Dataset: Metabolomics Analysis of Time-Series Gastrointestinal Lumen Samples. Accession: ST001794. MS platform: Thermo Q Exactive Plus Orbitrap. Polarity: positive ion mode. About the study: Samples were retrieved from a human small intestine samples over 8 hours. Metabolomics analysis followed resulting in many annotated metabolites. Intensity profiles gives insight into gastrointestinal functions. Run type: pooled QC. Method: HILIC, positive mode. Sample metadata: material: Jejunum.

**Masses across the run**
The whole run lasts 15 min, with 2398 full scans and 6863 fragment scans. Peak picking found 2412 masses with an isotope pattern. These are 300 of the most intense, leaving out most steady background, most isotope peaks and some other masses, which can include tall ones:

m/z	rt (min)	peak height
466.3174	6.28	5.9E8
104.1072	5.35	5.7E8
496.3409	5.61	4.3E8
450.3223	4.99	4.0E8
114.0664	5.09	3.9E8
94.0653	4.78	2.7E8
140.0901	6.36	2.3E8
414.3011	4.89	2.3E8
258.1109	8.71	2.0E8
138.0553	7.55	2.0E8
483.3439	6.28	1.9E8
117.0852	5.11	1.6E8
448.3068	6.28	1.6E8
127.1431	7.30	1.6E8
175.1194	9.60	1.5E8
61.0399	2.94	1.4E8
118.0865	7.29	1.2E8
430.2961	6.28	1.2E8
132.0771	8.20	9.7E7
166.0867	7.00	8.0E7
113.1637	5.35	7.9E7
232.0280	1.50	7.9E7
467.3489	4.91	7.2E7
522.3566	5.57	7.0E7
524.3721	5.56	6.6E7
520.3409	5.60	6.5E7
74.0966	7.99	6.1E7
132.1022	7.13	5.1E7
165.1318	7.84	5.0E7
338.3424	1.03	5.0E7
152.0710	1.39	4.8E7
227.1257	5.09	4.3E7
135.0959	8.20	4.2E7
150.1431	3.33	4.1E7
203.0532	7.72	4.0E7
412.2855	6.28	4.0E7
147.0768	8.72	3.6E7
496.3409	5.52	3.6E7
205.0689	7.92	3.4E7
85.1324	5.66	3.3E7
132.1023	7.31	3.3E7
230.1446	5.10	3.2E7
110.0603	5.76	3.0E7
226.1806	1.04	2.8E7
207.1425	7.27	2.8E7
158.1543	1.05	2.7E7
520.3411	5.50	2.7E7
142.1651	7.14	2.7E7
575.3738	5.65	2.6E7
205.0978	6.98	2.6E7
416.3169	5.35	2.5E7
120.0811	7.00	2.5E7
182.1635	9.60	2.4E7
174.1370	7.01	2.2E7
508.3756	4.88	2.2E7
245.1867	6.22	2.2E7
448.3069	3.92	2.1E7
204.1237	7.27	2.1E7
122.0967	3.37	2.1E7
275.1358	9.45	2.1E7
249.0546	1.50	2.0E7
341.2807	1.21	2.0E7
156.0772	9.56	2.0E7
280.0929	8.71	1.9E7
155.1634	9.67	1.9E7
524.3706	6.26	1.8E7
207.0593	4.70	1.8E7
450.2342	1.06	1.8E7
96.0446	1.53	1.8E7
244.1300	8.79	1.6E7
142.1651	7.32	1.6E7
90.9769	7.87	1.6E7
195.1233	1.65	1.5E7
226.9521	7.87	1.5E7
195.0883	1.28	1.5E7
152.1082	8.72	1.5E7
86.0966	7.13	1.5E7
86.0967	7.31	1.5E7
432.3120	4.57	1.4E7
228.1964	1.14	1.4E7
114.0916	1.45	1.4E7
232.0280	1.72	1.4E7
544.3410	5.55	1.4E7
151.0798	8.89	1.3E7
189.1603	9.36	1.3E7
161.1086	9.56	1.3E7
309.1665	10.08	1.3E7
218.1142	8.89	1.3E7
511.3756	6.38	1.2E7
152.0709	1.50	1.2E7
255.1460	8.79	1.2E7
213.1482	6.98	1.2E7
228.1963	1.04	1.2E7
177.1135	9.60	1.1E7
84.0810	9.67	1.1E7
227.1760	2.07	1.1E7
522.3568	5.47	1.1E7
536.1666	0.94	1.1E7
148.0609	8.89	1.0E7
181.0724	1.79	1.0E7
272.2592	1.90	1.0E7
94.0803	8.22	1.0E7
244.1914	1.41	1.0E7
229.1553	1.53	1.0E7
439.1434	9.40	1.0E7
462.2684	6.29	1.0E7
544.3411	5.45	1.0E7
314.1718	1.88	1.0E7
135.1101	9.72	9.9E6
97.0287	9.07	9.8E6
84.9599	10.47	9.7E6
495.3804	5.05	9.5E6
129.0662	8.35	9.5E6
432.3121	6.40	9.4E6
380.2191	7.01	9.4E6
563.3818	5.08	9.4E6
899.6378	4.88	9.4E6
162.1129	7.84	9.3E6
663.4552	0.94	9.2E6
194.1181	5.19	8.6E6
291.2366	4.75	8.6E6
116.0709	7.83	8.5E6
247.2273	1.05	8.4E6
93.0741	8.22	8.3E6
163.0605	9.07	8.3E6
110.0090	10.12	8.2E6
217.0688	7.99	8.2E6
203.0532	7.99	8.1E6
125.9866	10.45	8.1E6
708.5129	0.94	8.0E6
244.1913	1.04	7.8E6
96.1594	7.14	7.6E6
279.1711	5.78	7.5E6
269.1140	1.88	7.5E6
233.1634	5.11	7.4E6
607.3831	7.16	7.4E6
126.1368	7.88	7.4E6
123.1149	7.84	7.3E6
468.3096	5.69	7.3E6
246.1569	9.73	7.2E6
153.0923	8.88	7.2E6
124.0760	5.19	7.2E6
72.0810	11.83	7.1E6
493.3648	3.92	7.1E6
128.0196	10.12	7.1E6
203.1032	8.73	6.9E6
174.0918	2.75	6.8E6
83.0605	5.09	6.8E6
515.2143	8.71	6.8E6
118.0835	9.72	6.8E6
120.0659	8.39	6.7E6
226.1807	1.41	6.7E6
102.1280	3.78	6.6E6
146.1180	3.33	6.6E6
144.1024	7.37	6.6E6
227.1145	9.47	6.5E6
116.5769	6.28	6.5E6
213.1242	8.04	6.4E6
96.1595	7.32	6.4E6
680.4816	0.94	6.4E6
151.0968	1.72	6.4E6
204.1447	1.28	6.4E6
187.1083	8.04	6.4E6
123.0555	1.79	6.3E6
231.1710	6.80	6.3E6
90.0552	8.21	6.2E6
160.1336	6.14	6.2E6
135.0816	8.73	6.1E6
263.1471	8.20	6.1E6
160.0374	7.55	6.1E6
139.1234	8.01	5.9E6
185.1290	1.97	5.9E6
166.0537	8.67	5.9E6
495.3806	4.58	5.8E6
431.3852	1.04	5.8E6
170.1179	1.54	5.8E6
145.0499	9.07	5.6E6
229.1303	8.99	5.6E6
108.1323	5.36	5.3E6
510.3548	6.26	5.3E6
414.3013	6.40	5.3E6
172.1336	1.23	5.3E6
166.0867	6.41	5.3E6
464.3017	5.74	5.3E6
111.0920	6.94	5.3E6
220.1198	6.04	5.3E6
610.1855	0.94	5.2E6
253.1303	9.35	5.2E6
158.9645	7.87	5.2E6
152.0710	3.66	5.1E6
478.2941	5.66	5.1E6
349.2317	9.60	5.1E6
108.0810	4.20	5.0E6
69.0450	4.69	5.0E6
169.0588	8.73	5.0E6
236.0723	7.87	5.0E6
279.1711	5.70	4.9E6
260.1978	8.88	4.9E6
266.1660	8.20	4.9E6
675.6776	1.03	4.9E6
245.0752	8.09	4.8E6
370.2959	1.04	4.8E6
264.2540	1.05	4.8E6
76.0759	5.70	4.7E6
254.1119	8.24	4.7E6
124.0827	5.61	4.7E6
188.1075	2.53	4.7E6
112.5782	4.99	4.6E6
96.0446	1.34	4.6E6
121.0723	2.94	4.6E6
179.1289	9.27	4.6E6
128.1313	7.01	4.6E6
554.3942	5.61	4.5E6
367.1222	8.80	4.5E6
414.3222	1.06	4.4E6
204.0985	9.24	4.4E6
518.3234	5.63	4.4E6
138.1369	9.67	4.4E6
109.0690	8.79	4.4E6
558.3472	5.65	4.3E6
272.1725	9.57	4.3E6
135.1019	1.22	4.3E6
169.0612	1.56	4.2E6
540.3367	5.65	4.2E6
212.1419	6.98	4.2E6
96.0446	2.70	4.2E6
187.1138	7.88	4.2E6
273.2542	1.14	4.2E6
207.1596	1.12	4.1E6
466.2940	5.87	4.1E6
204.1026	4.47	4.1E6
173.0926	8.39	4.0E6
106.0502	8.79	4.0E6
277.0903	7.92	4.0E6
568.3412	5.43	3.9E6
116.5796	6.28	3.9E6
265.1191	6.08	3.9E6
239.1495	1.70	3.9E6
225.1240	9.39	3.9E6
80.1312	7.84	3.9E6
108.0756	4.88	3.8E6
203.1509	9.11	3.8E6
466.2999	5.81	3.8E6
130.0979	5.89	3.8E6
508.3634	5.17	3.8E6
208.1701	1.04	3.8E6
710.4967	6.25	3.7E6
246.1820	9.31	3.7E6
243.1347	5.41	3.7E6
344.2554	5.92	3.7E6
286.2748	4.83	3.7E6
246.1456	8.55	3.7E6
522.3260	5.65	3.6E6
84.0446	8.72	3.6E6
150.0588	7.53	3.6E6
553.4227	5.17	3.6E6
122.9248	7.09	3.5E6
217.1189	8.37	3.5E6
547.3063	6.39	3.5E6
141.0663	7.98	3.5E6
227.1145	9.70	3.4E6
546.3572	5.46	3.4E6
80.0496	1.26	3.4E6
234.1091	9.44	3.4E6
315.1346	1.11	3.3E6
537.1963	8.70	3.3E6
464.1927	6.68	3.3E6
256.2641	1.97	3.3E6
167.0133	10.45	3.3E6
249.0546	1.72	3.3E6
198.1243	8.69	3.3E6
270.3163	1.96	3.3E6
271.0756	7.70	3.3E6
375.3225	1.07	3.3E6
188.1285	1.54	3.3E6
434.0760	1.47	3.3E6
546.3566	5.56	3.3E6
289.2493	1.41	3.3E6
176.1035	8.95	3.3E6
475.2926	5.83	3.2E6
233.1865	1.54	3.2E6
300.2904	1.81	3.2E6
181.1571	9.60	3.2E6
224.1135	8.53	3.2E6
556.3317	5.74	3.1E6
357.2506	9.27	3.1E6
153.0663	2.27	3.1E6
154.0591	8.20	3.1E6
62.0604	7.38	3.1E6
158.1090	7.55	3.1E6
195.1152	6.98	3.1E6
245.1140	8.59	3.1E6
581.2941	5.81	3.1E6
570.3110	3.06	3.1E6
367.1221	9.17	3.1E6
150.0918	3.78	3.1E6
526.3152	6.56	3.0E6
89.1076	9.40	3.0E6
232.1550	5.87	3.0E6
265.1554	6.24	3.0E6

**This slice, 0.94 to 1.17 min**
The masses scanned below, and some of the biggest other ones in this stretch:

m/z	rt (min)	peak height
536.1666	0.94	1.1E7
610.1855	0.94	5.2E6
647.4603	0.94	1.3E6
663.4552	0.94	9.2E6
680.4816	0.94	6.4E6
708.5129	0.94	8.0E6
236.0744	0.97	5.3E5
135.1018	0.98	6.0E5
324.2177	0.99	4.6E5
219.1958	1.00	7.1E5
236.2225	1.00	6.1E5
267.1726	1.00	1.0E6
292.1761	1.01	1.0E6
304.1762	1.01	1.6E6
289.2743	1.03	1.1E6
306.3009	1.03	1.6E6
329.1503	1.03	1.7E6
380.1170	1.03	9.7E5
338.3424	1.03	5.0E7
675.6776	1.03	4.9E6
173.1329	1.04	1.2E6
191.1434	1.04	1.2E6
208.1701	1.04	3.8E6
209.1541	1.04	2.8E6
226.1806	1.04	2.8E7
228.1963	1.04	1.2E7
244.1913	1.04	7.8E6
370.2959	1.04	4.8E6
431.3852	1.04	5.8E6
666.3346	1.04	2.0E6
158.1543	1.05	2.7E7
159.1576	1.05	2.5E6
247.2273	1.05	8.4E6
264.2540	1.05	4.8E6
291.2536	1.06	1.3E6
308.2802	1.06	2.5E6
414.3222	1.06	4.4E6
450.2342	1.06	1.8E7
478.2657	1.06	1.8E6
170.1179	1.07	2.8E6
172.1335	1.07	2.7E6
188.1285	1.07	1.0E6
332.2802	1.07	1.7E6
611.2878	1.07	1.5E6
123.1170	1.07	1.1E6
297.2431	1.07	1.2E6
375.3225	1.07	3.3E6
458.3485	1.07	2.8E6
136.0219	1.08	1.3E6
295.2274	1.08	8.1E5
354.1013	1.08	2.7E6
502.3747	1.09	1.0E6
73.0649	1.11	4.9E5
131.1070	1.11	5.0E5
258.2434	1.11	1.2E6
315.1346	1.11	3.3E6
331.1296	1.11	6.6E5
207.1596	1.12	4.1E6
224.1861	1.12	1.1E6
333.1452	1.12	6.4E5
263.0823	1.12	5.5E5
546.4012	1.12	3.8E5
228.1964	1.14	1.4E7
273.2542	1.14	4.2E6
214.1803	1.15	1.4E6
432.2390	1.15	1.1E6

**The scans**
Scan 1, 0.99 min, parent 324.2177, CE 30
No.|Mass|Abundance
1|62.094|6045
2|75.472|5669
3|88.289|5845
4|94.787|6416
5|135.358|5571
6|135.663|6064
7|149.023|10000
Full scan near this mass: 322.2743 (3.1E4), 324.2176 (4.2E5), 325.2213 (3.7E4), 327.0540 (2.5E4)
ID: The ion is C18H30NO4+. This scan alone may not settle the call. Much of the strong signal is not assigned to this ion.

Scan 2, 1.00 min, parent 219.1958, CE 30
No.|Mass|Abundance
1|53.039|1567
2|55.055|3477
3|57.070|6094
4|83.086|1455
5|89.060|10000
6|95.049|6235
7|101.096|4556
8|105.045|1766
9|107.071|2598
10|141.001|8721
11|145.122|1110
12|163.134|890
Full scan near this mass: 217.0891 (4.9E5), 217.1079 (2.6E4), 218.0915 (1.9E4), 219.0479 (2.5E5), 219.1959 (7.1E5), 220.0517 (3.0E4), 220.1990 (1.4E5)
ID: [M+H]+ of C12H26O3; best candidate, uncertain: 1-[2-(2-butoxyethoxy)ethoxy]butane, CCCCOCCOCCOCCCC. Confidence 0.66. Class: Organooxygen compounds.
Peaks: m/z 53.039 C4H5+; m/z 55.055 C4H7+; m/z 57.070 C4H9+ loss of C8H18O3; m/z 83.086 C6H11+; m/z 101.096 C6H13O+ loss of C6H14O2; m/z 107.071 C4H11O3+ loss of C8H16; m/z 145.122 C8H17O2+ loss of C4H10O; m/z 163.134 C8H19O3+ loss of C4H8
Chance of each structure for C12H26O3 [M+H]+: 66% 1-[2-(2-butoxyethoxy)ethoxy]butane, CCCCOCCOCCOCCCC; 34% something else

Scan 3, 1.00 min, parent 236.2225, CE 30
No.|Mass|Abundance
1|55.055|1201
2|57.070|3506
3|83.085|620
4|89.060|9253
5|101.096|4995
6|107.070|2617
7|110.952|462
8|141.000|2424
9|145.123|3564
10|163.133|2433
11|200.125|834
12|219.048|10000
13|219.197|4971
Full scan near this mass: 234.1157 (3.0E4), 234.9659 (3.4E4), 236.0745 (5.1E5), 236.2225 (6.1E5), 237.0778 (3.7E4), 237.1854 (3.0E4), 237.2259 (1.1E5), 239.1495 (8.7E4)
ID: Elutes with scan 2, and the two masses fit one molecule, C12H26O3, as [M+H]+ there and [M+NH4]+ here. So this ion is probably C12H30NO3+.
Peaks: m/z 55.055 C4H7+; m/z 57.070 C4H9+; m/z 83.085 C6H11+; m/z 101.096 C6H13O+; m/z 107.070 C4H11O3+ loss of C8H19N; m/z 163.133 C8H19O3+ loss of C4H11N; m/z 219.197 C12H27O3+ loss of NH3

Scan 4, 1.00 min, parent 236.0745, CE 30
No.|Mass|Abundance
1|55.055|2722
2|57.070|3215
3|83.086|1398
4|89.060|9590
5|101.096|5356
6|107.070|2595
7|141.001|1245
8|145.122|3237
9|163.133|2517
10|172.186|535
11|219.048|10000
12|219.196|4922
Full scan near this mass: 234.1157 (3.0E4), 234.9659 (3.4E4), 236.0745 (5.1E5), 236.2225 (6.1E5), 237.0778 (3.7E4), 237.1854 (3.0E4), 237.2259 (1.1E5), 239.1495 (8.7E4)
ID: [M+NH4]+ of C12H10O2S; best candidate, uncertain: Diphenylsulfone, O=S(=O)(c1ccccc1)c1ccccc1. Confidence 0.67. The spectrum may be mixed.
Peaks: m/z 55.055 C4H7+ loss of C8H7NO2S; m/z 57.070 C4H9+ loss of C8H5NO2S; m/z 83.086 C6H11+ loss of C6H3NO2S; m/z 141.001 C6H5O2S+ loss of C6H9N; m/z 219.048 C12H11O2S+ loss of NH3
Chance of each structure for C12H10O2S [M+NH4]+: 67% Diphenylsulfone, O=S(=O)(c1ccccc1)c1ccccc1; 33% something else

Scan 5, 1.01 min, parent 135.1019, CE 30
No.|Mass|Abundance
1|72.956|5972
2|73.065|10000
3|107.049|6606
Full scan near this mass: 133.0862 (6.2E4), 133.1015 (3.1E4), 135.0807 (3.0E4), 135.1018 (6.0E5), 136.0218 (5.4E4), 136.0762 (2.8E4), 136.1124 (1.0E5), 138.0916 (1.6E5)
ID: Ion C6H15O3+, likely [M+H]+ of C6H14O3; structure open.

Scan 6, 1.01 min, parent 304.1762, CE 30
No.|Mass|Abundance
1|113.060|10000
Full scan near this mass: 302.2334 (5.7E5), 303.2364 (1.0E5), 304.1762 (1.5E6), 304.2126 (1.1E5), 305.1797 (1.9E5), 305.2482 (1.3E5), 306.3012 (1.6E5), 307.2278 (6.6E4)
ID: [M+NH4]+ of C14H22O6, probably C=C(C)C(=O)OCCOCCOCCOC(=O)C(=C)C. Confidence 0.74. Class: Carboxylic acids and derivatives.
Peaks: m/z 113.060 C6H9O2+ from *CCOC(=O)C(=C)C
Chance of each structure for C14H22O6 [M+NH4]+: 74% C=C(C)C(=O)OCCOCCOCCOC(=O)C(=C)C; 26% something else

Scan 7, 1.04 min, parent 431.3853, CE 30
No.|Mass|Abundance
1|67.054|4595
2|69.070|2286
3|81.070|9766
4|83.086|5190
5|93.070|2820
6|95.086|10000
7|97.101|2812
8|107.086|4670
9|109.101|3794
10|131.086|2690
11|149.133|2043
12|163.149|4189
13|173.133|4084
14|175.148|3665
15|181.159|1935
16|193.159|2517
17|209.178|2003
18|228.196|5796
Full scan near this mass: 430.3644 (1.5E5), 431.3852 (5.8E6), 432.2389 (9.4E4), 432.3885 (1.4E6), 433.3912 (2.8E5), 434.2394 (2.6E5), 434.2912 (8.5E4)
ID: Tentative composition C24H51N2O4+. This scan alone may not settle the call. Confidence 0.78.
Peaks: m/z 67.054 C5H7+; m/z 69.070 C5H9+; m/z 81.070 C6H9+; m/z 83.086 C6H11+; m/z 93.070 C7H9+; m/z 95.086 C7H11+; m/z 97.101 C7H13+; m/z 107.086 C8H11+; m/z 109.101 C8H13+; m/z 131.086 C10H11+; m/z 149.133 C11H17+; m/z 163.149 C12H19+; m/z 173.133 C13H17+; m/z 175.148 C13H19+; m/z 181.159 C12H21O+; m/z 193.159 C13H21O+; m/z 228.196 C13H26NO2+

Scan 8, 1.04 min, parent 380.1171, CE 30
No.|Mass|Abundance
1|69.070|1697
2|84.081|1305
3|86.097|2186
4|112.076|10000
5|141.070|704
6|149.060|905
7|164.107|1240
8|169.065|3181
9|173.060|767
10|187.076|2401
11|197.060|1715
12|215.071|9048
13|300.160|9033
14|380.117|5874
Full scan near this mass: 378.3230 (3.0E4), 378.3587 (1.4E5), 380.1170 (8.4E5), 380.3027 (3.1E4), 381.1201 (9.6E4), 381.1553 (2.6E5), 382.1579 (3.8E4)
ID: Ion C18H22NO6S+, likely [M+H]+ of C18H21NO6S; structure open. Confidence 0.72.
Peaks: m/z 69.070 C5H9+; m/z 84.081 C5H10N+; m/z 86.097 C5H12N+; m/z 112.076 C6H10NO+; m/z 141.070 C11H9+; m/z 149.060 C9H9O2+; m/z 164.107 C10H14NO+; m/z 169.065 C12H9O+; m/z 173.060 C11H9O2+; m/z 187.076 C12H11O2+ loss of C6H11NO4S; m/z 197.060 C13H9O2+ loss of C5H13NO4S; m/z 215.071 C13H11O3+ loss of C5H11NO3S; m/z 300.160 C18H22NO3+ loss of SO3; m/z 380.117 C18H22NO6S+ precursor
Chance of each structure for C18H21NO6S [M+H]+: 5% O=C(C=CC=CC=Cc1ccc(OS(=O)(=O)O)c(O)c1)N1CCCCC1 (in silico); 5% O=C(C=CC=CC=Cc1ccc(O)c(OS(=O)(=O)O)c1)N1CCCCC1 (in silico); 90% something else

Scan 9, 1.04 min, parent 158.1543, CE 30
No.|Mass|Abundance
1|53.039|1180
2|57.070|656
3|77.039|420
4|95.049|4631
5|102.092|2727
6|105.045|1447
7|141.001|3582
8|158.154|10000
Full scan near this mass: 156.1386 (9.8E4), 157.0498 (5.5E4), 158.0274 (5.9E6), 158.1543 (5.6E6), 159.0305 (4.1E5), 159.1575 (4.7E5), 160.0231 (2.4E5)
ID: Ion C9H20NO+, likely [M+H]+ of C9H19NO; structure open. The spectrum may be mixed.

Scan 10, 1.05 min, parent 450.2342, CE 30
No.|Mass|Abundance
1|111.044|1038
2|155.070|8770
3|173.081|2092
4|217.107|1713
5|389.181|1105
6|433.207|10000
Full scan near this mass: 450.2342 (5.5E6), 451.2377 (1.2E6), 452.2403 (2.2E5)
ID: [M+NH4]+ of C20H32O10, probably 1,4,7,14,17,20-hexaoxacyclohexacosane-8,13,21,26-tetrone, O=C1CCCCC(=O)OCCOCCOC(=O)CCCCC(=O)OCCOCCO1. Confidence 0.73. Class: Carboxylic acids and derivatives.
Peaks: m/z 111.044 C6H7O2+; m/z 155.070 C8H11O3+; m/z 173.081 C8H13O4+; m/z 217.107 C10H17O5+; m/z 389.181 C18H29O9+ loss of C2H7NO; m/z 433.207 C20H33O10+ loss of NH3
Chance of each structure for C20H32O10 [M+NH4]+: 73% 1,4,7,14,17,20-hexaoxacyclohexacosane-8,13,21,26-tetrone, O=C1CCCCC(=O)OCCOCCOC(=O)CCCCC(=O)OCCOCCO1; 27% something else

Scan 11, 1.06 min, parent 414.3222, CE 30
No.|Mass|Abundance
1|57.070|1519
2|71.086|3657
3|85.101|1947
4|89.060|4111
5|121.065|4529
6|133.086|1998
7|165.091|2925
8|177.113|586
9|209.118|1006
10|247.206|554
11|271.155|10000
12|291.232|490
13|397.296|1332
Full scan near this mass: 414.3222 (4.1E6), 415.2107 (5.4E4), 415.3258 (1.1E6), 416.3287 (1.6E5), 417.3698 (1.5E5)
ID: Ion C23H44NO5+, likely [M+NH4]+ of C23H40O5; structure open. Confidence 0.98.
Peaks: m/z 57.070 C4H9+; m/z 71.086 C5H11+; m/z 85.101 C6H13+; m/z 121.065 C8H9O+; m/z 165.091 C10H13O2+; m/z 209.118 C12H17O3+; m/z 271.155 C14H23O5+ loss of C9H21N; m/z 397.296 C23H41O5+ loss of NH3

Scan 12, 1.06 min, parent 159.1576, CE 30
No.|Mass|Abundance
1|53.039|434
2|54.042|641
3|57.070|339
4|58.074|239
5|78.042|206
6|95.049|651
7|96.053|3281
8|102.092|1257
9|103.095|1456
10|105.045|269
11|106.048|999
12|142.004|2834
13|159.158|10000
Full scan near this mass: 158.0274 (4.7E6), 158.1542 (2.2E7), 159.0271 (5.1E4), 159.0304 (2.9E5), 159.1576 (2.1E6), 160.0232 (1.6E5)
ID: Tentative composition C9H20NO+. The selected precursor is its M+1 isotope peak.

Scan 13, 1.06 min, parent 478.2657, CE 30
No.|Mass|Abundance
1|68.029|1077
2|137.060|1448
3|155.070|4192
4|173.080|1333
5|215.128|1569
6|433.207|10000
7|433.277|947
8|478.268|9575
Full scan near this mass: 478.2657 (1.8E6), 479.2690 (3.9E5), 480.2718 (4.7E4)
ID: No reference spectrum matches. No confident formula. Mass differences fit C2H7N to 433.207. Low-mass fragments fit 137.060 C8H9O2+.

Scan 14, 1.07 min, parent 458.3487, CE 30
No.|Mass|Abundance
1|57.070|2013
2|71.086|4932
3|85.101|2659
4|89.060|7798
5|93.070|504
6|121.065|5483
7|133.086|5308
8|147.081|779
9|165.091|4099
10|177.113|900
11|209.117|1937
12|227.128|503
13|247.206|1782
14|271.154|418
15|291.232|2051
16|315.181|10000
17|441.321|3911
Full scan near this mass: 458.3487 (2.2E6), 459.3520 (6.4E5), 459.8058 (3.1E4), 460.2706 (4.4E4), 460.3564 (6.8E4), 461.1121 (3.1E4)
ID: Ion C25H48NO6+, likely [M+NH4]+ of C25H44O6; structure open. Confidence 0.99. Class: Benzene and substituted derivatives.
Peaks: m/z 57.070 C4H9+; m/z 71.086 C5H11+; m/z 85.101 C6H13+; m/z 93.070 C7H9+; m/z 121.065 C8H9O+; m/z 147.081 C10H11O+; m/z 165.091 C10H13O2+; m/z 209.117 C12H17O3+; m/z 227.128 C12H19O4+; m/z 247.206 C17H27O+; m/z 271.154 C14H23O5+ loss of C11H25NO; m/z 315.181 C16H27O6+ loss of C9H21N; m/z 441.321 C25H45O6+ loss of NH3
Chance of each structure for C25H44O6 [M+NH4]+: 28% CCCCCCC(C)(C)c1ccc(OCCOCCOCCOCCOCCO)cc1; 14% CCCCCCCCCc1ccc(OCCOCCOCCOCCOCCO)cc1; 58% something else

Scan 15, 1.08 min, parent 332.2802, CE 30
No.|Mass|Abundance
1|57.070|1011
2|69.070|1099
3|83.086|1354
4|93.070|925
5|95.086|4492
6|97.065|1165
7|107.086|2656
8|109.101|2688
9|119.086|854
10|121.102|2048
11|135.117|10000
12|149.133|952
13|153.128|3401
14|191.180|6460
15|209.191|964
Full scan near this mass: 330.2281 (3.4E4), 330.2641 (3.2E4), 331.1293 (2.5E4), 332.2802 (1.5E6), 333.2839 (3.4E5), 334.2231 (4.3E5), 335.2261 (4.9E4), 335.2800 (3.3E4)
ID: Ion C18H38NO4+, likely [M+NH4]+ of C18H34O4; structure open. Confidence 0.89.
Peaks: m/z 57.070 C4H9+; m/z 69.070 C5H9+; m/z 83.086 C6H11+; m/z 93.070 C7H9+; m/z 95.086 C7H11+; m/z 97.065 C6H9O+; m/z 107.086 C8H11+; m/z 109.101 C8H13+; m/z 119.086 C9H11+; m/z 121.102 C9H13+; m/z 135.117 C10H15+; m/z 149.133 C11H17+; m/z 153.128 C10H17O+
Chance of each structure for C18H34O4 [M+NH4]+: 29% CC(C)CC(C)(C#CC(C)(CC(C)C)OCCO)OCCO; 71% something else

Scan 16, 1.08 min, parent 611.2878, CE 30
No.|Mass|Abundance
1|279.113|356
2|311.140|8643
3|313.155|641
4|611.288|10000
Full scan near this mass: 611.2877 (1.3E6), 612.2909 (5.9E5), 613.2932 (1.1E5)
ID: Ion C35H39N4O6+, likely [M+H]+ of C35H38N4O6; structure open. Confidence 0.92. Class: Tetrapyrroles and derivatives.
Peaks: m/z 279.113 C17H15N2O2+; m/z 311.140 C18H19N2O3+; m/z 313.155 C18H21N2O3+; m/z 611.288 C35H39N4O6+ precursor

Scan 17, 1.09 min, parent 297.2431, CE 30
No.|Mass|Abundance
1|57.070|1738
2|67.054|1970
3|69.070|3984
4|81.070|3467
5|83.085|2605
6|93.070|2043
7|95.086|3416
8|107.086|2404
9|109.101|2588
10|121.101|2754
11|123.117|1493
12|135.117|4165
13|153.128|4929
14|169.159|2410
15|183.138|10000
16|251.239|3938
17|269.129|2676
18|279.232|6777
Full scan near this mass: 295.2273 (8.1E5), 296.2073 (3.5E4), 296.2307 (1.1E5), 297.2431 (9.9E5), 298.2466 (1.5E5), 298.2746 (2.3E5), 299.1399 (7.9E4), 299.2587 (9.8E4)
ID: The ion is C18H33O3+. Confidence 1.00.
Peaks: m/z 57.070 C4H9+; m/z 67.054 C5H7+; m/z 69.070 C5H9+; m/z 81.070 C6H9+; m/z 83.085 C6H11+; m/z 93.070 C7H9+; m/z 95.086 C7H11+; m/z 107.086 C8H11+ loss of C10H22O3; m/z 109.101 C8H13+ loss of C10H20O3; m/z 121.101 C9H13+ loss of C9H20O3; m/z 123.117 C9H15+ loss of C9H18O3; m/z 135.117 C10H15+ loss of C8H18O3; m/z 153.128 C10H17O+ loss of C8H16O2; m/z 169.159 C11H21O+ loss of C7H12O2; m/z 183.138 C11H19O2+ loss of C7H14O; m/z 279.232 C18H31O2+ loss of H2O

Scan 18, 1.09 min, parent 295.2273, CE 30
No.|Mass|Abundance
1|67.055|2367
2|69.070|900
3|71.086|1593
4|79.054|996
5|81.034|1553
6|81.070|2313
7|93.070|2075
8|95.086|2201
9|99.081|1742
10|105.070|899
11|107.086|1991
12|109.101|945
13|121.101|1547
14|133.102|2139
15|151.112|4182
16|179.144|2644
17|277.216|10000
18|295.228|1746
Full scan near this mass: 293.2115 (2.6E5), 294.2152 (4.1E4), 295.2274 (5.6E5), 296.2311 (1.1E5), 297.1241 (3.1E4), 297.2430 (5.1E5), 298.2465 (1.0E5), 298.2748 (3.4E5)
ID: A weak lead: FA 18:3;O, C18H30O3, [M+H]+. Confidence 0.55.
Peaks: m/z 67.055 C5H7+; m/z 69.070 C5H9+; m/z 71.086 C5H11+; m/z 79.054 C6H7+; m/z 81.034 C5H5O+; m/z 81.070 C6H9+; m/z 93.070 C7H9+; m/z 95.086 C7H11+; m/z 99.081 C6H11O+ loss of C12H20O2; m/z 105.070 C8H9+ loss of C10H22O3; m/z 107.086 C8H11+ loss of C10H20O3; m/z 109.101 C8H13+ loss of C10H18O3; m/z 121.101 C9H13+ loss of C9H18O3; m/z 133.102 C10H13+ loss of C8H18O3; m/z 151.112 C10H15O+ loss of C8H16O2; m/z 179.144 C12H19O+ loss of C6H12O2; m/z 277.216 C18H29O2+ loss of H2O; m/z 295.228 C18H31O3+ precursor

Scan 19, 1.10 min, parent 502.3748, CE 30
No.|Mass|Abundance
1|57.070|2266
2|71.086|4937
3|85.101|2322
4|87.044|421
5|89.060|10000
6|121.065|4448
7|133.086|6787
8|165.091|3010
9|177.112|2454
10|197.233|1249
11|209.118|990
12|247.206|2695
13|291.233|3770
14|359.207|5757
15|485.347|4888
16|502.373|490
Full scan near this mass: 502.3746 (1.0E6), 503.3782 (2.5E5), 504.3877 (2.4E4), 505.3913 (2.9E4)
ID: Ion C27H52NO7+, likely [M+NH4]+ of C27H48O7; structure open. Confidence 0.98. Class: Benzene and substituted derivatives.
Peaks: m/z 57.070 C4H9+; m/z 71.086 C5H11+; m/z 85.101 C6H13+; m/z 87.044 C4H7O2+; m/z 121.065 C8H9O+; m/z 165.091 C10H13O2+; m/z 209.118 C12H17O3+; m/z 247.206 C17H27O+; m/z 359.207 C18H31O7+ loss of C9H21N; m/z 485.347 C27H49O7+ loss of NH3; m/z 502.373 C27H52NO7+ precursor
Chance of each structure for C27H48O7 [M+NH4]+: 21% CCCCCCC(C)(C)c1ccc(OCCOCCOCCOCCOCCOCCO)cc1; 14% CCCCCCCCCc1ccc(OCCOCCOCCOCCOCCOCCO)cc1; 65% something else

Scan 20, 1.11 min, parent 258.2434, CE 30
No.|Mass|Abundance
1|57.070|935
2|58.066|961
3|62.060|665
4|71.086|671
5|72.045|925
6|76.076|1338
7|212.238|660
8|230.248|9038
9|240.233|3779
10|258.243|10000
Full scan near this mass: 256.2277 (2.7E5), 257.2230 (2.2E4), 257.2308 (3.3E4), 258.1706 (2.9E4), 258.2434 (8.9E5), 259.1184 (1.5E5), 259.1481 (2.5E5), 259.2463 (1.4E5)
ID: Ion C15H32NO2+, likely [M+H]+ of C15H31NO2; structure open. Confidence 0.92. Class: Carboxylic acids and derivatives.
Peaks: m/z 57.070 C4H9+; m/z 58.066 C3H8N+; m/z 62.060 C2H8NO+ loss of C13H24O; m/z 71.086 C5H11+ loss of C10H21NO2; m/z 72.045 C3H6NO+ loss of C12H26O; m/z 76.076 C3H10NO+ loss of C12H22O; m/z 212.238 C14H30N+ loss of CH2O2; m/z 230.248 C14H32NO+ loss of CO; m/z 240.233 C15H30NO+ loss of H2O; m/z 258.243 C15H32NO2+ precursor
Chance of each structure for C15H31NO2 [M+H]+: 20% CCCCCCCCCCCCN(C=O)CCO (in silico); 80% something else

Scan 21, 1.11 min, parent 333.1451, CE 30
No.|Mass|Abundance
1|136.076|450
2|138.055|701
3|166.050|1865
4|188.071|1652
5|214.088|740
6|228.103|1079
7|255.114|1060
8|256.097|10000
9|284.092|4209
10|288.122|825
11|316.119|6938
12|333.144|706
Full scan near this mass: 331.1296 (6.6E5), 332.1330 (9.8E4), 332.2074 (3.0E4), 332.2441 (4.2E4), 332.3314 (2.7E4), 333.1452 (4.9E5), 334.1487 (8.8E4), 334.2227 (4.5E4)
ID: Ion C17H21N2O5+, likely [M+H]+ of C17H20N2O5; structure open. Confidence 0.78.
Peaks: m/z 136.076 C8H10NO+ loss of C9H11NO4; m/z 138.055 C7H8NO2+ loss of C10H13NO3; m/z 166.050 C8H8NO3+ loss of C9H13NO2; m/z 188.071 C11H10NO2+ loss of C6H11NO3; m/z 214.088 C13H12NO2+ loss of C4H9NO3; m/z 228.103 C14H14NO2+ loss of C3H7NO3; m/z 255.114 C15H15N2O2+ loss of C2H6O3; m/z 256.097 C15H14NO3+ loss of C2H7NO2; m/z 284.092 C16H14NO4+; m/z 316.119 C17H18NO5+ loss of NH3; m/z 333.144 C17H21N2O5+ precursor

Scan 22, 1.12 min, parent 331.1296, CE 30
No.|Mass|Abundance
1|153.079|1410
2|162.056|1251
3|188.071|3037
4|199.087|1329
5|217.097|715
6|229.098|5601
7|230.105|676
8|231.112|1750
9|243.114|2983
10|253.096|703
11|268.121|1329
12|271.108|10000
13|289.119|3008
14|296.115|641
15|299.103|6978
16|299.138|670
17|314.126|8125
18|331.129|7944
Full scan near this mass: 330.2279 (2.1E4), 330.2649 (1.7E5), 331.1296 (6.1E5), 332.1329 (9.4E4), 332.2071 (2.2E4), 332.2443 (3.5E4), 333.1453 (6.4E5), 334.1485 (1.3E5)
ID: Tentative composition C17H19N2O5+. Confidence 0.78.
Peaks: m/z 153.079 C8H11NO2+•; m/z 162.056 C9H8NO2+ loss of C8H11NO3; m/z 188.071 C11H10NO2+ loss of C6H9NO3; m/z 199.087 C12H11N2O+ loss of C5H8O4; m/z 217.097 C12H13N2O2+ loss of C5H6O3; m/z 229.098 C13H13N2O2+ loss of C4H6O3; m/z 243.114 C14H15N2O2+ loss of C3H4O3; m/z 268.121 C16H16N2O2+•; m/z 271.108 C15H15N2O3+ loss of C2H4O2; m/z 289.119 C15H17N2O4+ loss of C2H2O; m/z 299.103 C16H15N2O4+ loss of CH4O; m/z 314.126 C17H18N2O4+•; m/z 331.129 C17H19N2O5+ precursor

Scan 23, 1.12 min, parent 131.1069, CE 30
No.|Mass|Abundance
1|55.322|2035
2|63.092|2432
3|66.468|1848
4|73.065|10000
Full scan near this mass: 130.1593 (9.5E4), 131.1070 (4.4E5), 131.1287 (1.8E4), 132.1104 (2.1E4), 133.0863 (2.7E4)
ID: Ion C7H15O2+, likely [M+H]+ of C7H14O2; structure open. This scan alone may not settle the call. Confidence 0.73.
Peaks: m/z 73.065 C4H9O+ loss of C3H6O
Chance of each structure for C7H14O2 [M+H]+: 13% 4-methoxy-4-methylpentan-2-one, COC(C)(C)CC(C)=O; 4% 3-methoxypropoxycyclopropane, COCCCOC1CC1; 83% something else

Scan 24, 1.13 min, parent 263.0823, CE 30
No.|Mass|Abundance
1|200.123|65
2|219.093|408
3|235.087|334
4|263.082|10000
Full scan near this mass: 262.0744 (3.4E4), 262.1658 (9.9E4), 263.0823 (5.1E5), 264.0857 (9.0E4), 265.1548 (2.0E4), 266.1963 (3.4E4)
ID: Ion C16H11N2O2+, likely [M+H]+ of C16H10N2O2; structure open. Confidence 0.73.
Peaks: m/z 219.093 C15H11N2+ loss of CO2; m/z 235.087 C15H11N2O+ loss of CO; m/z 263.082 C16H11N2O2+ precursor

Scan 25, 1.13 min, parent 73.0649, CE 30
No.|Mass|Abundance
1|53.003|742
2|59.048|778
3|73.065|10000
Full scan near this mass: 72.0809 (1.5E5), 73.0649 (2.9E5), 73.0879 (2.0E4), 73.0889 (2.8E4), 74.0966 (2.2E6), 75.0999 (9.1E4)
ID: Appears at about the same time as scan 23, which has this ion among its fragments, so it may be a piece broken off in the ion source. Without that clue: The ion is C4H9O+. This scan alone may not settle the call.

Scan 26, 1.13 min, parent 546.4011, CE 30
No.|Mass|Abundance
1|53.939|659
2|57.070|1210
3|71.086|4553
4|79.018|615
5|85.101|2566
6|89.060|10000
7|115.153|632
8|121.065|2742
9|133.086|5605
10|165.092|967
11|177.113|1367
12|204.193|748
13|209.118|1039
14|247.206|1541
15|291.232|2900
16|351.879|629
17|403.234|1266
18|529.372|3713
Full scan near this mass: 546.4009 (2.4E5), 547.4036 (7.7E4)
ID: [M+NH4]+ of C29H52O8; best candidate, uncertain: CCCCCCCCCc1ccc(OCCOCCOCCOCCOCCOCCOCCO)cc1. Confidence 0.55. Class: Phenol ethers.
Peaks: m/z 57.070 C4H9+; m/z 71.086 C5H11+; m/z 79.018 C5H3O+; m/z 85.101 C6H13+; m/z 121.065 C8H9O+; m/z 165.092 C10H13O2+; m/z 209.118 C12H17O3+; m/z 247.206 C17H27O+; m/z 291.232 C19H31O2+; m/z 403.234 C20H35O8+ loss of C9H21N
Chance of each structure for C29H52O8 [M+NH4]+: 55% CCCCCCCCCc1ccc(OCCOCCOCCOCCOCCOCCOCCO)cc1; 9% CCCCCCC(C)(C)c1ccc(OCCOCCOCCOCCOCCOCCOCCO)cc1; 4% CCC(C)CCC(CC)c1ccc(OCCOCCOCCOCCOCCOCCOCCO)cc1; 32% something else

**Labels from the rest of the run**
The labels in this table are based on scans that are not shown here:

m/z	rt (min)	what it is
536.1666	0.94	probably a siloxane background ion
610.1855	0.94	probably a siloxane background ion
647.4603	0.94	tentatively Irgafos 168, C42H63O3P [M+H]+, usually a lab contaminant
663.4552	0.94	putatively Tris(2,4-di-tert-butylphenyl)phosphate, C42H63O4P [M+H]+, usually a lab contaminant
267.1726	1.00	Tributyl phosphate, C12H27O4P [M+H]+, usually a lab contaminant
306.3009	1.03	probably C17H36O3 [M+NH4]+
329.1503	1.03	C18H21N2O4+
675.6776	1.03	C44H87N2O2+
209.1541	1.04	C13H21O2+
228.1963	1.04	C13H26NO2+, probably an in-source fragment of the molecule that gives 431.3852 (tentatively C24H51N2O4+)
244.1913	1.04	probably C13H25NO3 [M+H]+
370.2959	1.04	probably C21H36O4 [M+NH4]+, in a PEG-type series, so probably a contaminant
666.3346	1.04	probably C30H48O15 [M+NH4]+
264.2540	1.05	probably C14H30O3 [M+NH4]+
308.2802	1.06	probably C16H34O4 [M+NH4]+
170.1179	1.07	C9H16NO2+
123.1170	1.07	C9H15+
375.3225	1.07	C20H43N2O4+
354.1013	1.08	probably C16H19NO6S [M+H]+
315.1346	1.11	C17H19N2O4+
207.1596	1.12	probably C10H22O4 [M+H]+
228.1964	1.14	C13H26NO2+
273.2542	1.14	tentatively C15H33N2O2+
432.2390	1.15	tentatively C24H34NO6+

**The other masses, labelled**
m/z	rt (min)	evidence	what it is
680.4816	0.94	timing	probably [M+NH4]+ of the molecule that gives 663.4552 (putatively Tris(2,4-di-tert-butylphenyl)phosphate), usually a lab contaminant
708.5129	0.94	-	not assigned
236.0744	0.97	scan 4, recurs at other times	tentatively Diphenylsulfone, C12H10O2S [M+NH4]+ (the spectrum may be mixed), usually a lab contaminant (perhaps background, or a peak's tail)
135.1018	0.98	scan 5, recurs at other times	probably C6H14O3 [M+H]+ (perhaps background, or a peak's tail)
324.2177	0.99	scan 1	probably C18H30NO4+ (the spectrum may be mixed)
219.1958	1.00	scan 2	tentatively 1-[2-(2-butoxyethoxy)ethoxy]butane, C12H26O3 [M+H]+, usually a lab contaminant
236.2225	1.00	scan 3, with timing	probably [M+NH4]+ of the molecule that gives 219.1958 (tentatively 1-[2-(2-butoxyethoxy)ethoxy]butane), usually a lab contaminant
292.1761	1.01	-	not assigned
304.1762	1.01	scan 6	likely C=C(C)C(=O)OCCOCCOCCOC(=O)C(=C)C, C14H22O6 [M+NH4]+, usually a lab contaminant
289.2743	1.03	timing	probably [M+H]+ of the molecule that gives 306.3009 (C17H36O3)
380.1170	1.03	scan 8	probably C18H21NO6S [M+H]+
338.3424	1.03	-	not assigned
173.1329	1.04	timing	probably an in-source fragment of the molecule that gives 431.3852 (tentatively C24H51N2O4+)
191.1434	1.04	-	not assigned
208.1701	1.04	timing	probably [M+H-2H2O]+ of the molecule that gives 244.1913 (C13H25NO3)
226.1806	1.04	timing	probably [M+H-H2O]+ of the molecule that gives 244.1913 (C13H25NO3)
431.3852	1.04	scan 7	tentatively C24H51N2O4+
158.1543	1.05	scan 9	probably C9H19NO [M+H]+ (the spectrum may be mixed)
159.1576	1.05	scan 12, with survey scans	probably an isotope peak of 158.1543
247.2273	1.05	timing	probably [M+H]+ of the molecule that gives 264.2540 (C14H30O3)
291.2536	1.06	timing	probably [M+H]+ of the molecule that gives 308.2802 (C16H34O4)
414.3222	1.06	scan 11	probably C23H40O5 [M+NH4]+, in a PEG-type series, so probably a contaminant
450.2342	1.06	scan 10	likely 1,4,7,14,17,20-hexaoxacyclohexacosane-8,13,21,26-tetrone, C20H32O10 [M+NH4]+, usually a lab contaminant
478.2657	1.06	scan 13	not assigned
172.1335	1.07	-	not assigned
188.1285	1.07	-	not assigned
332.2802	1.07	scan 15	probably C18H34O4 [M+NH4]+
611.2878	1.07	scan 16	probably C35H38N4O6 [M+H]+
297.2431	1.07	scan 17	C18H33O3+
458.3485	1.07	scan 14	probably C25H44O6 [M+NH4]+, in a PEG-type series, so probably a contaminant
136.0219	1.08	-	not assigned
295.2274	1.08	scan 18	tentatively FA 18:3;O, C18H30O3 [M+H]+
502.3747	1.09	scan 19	probably C27H48O7 [M+NH4]+, in a PEG-type series, so probably a contaminant
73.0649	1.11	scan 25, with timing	C4H9O+, probably an in-source fragment of the molecule that gives 131.1070 (C7H14O2)
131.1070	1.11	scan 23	probably C7H14O2 [M+H]+
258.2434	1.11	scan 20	probably C15H31NO2 [M+H]+
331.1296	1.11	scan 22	tentatively C17H19N2O5+
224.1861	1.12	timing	probably [M+NH4]+ of the molecule that gives 207.1596 (C10H22O4)
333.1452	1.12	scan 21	probably C17H20N2O5 [M+H]+
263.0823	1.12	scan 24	probably C16H10N2O2 [M+H]+
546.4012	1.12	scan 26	tentatively CCCCCCCCCc1ccc(OCCOCCOCCOCCOCCOCCOCCO)cc1, C29H52O8 [M+NH4]+, usually a lab contaminant
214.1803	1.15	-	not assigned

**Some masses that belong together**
- At 0.94 min, 2 masses probably come from one molecule, putatively Tris(2,4-di-tert-butylphenyl)phosphate (C42H63O4P), usually a lab contaminant: 663.4552 [M+H]+ and 680.4816 [M+NH4]+.
- At 1.00 min, 2 masses probably come from one molecule, tentatively 1-[2-(2-butoxyethoxy)ethoxy]butane (C12H26O3), usually a lab contaminant: 219.1958 [M+H]+ and 236.2225 [M+NH4]+.
- At 1.03 min, 2 masses probably come from one molecule, C17H36O3: 306.3009 [M+NH4]+ and 289.2743 [M+H]+.
- At 1.04 min, 3 masses probably come from one molecule, C13H25NO3: 244.1913 [M+H]+, 226.1806 [M+H-H2O]+ and 208.1701 [M+H-2H2O]+.
- At 1.05 min, 2 masses probably come from one molecule, C14H30O3: 264.2540 [M+NH4]+ and 247.2273 [M+H]+.
- At 1.06 min, 2 masses probably come from one molecule, C16H34O4: 308.2802 [M+NH4]+ and 291.2536 [M+H]+.
- At 1.11 min, 2 masses probably come from one molecule, C7H14O2: 131.1070 [M+H]+ and 73.0649 fragment.
- At 1.12 min, 2 masses probably come from one molecule, C10H22O4: 207.1596 [M+H]+ and 224.1861 [M+NH4]+.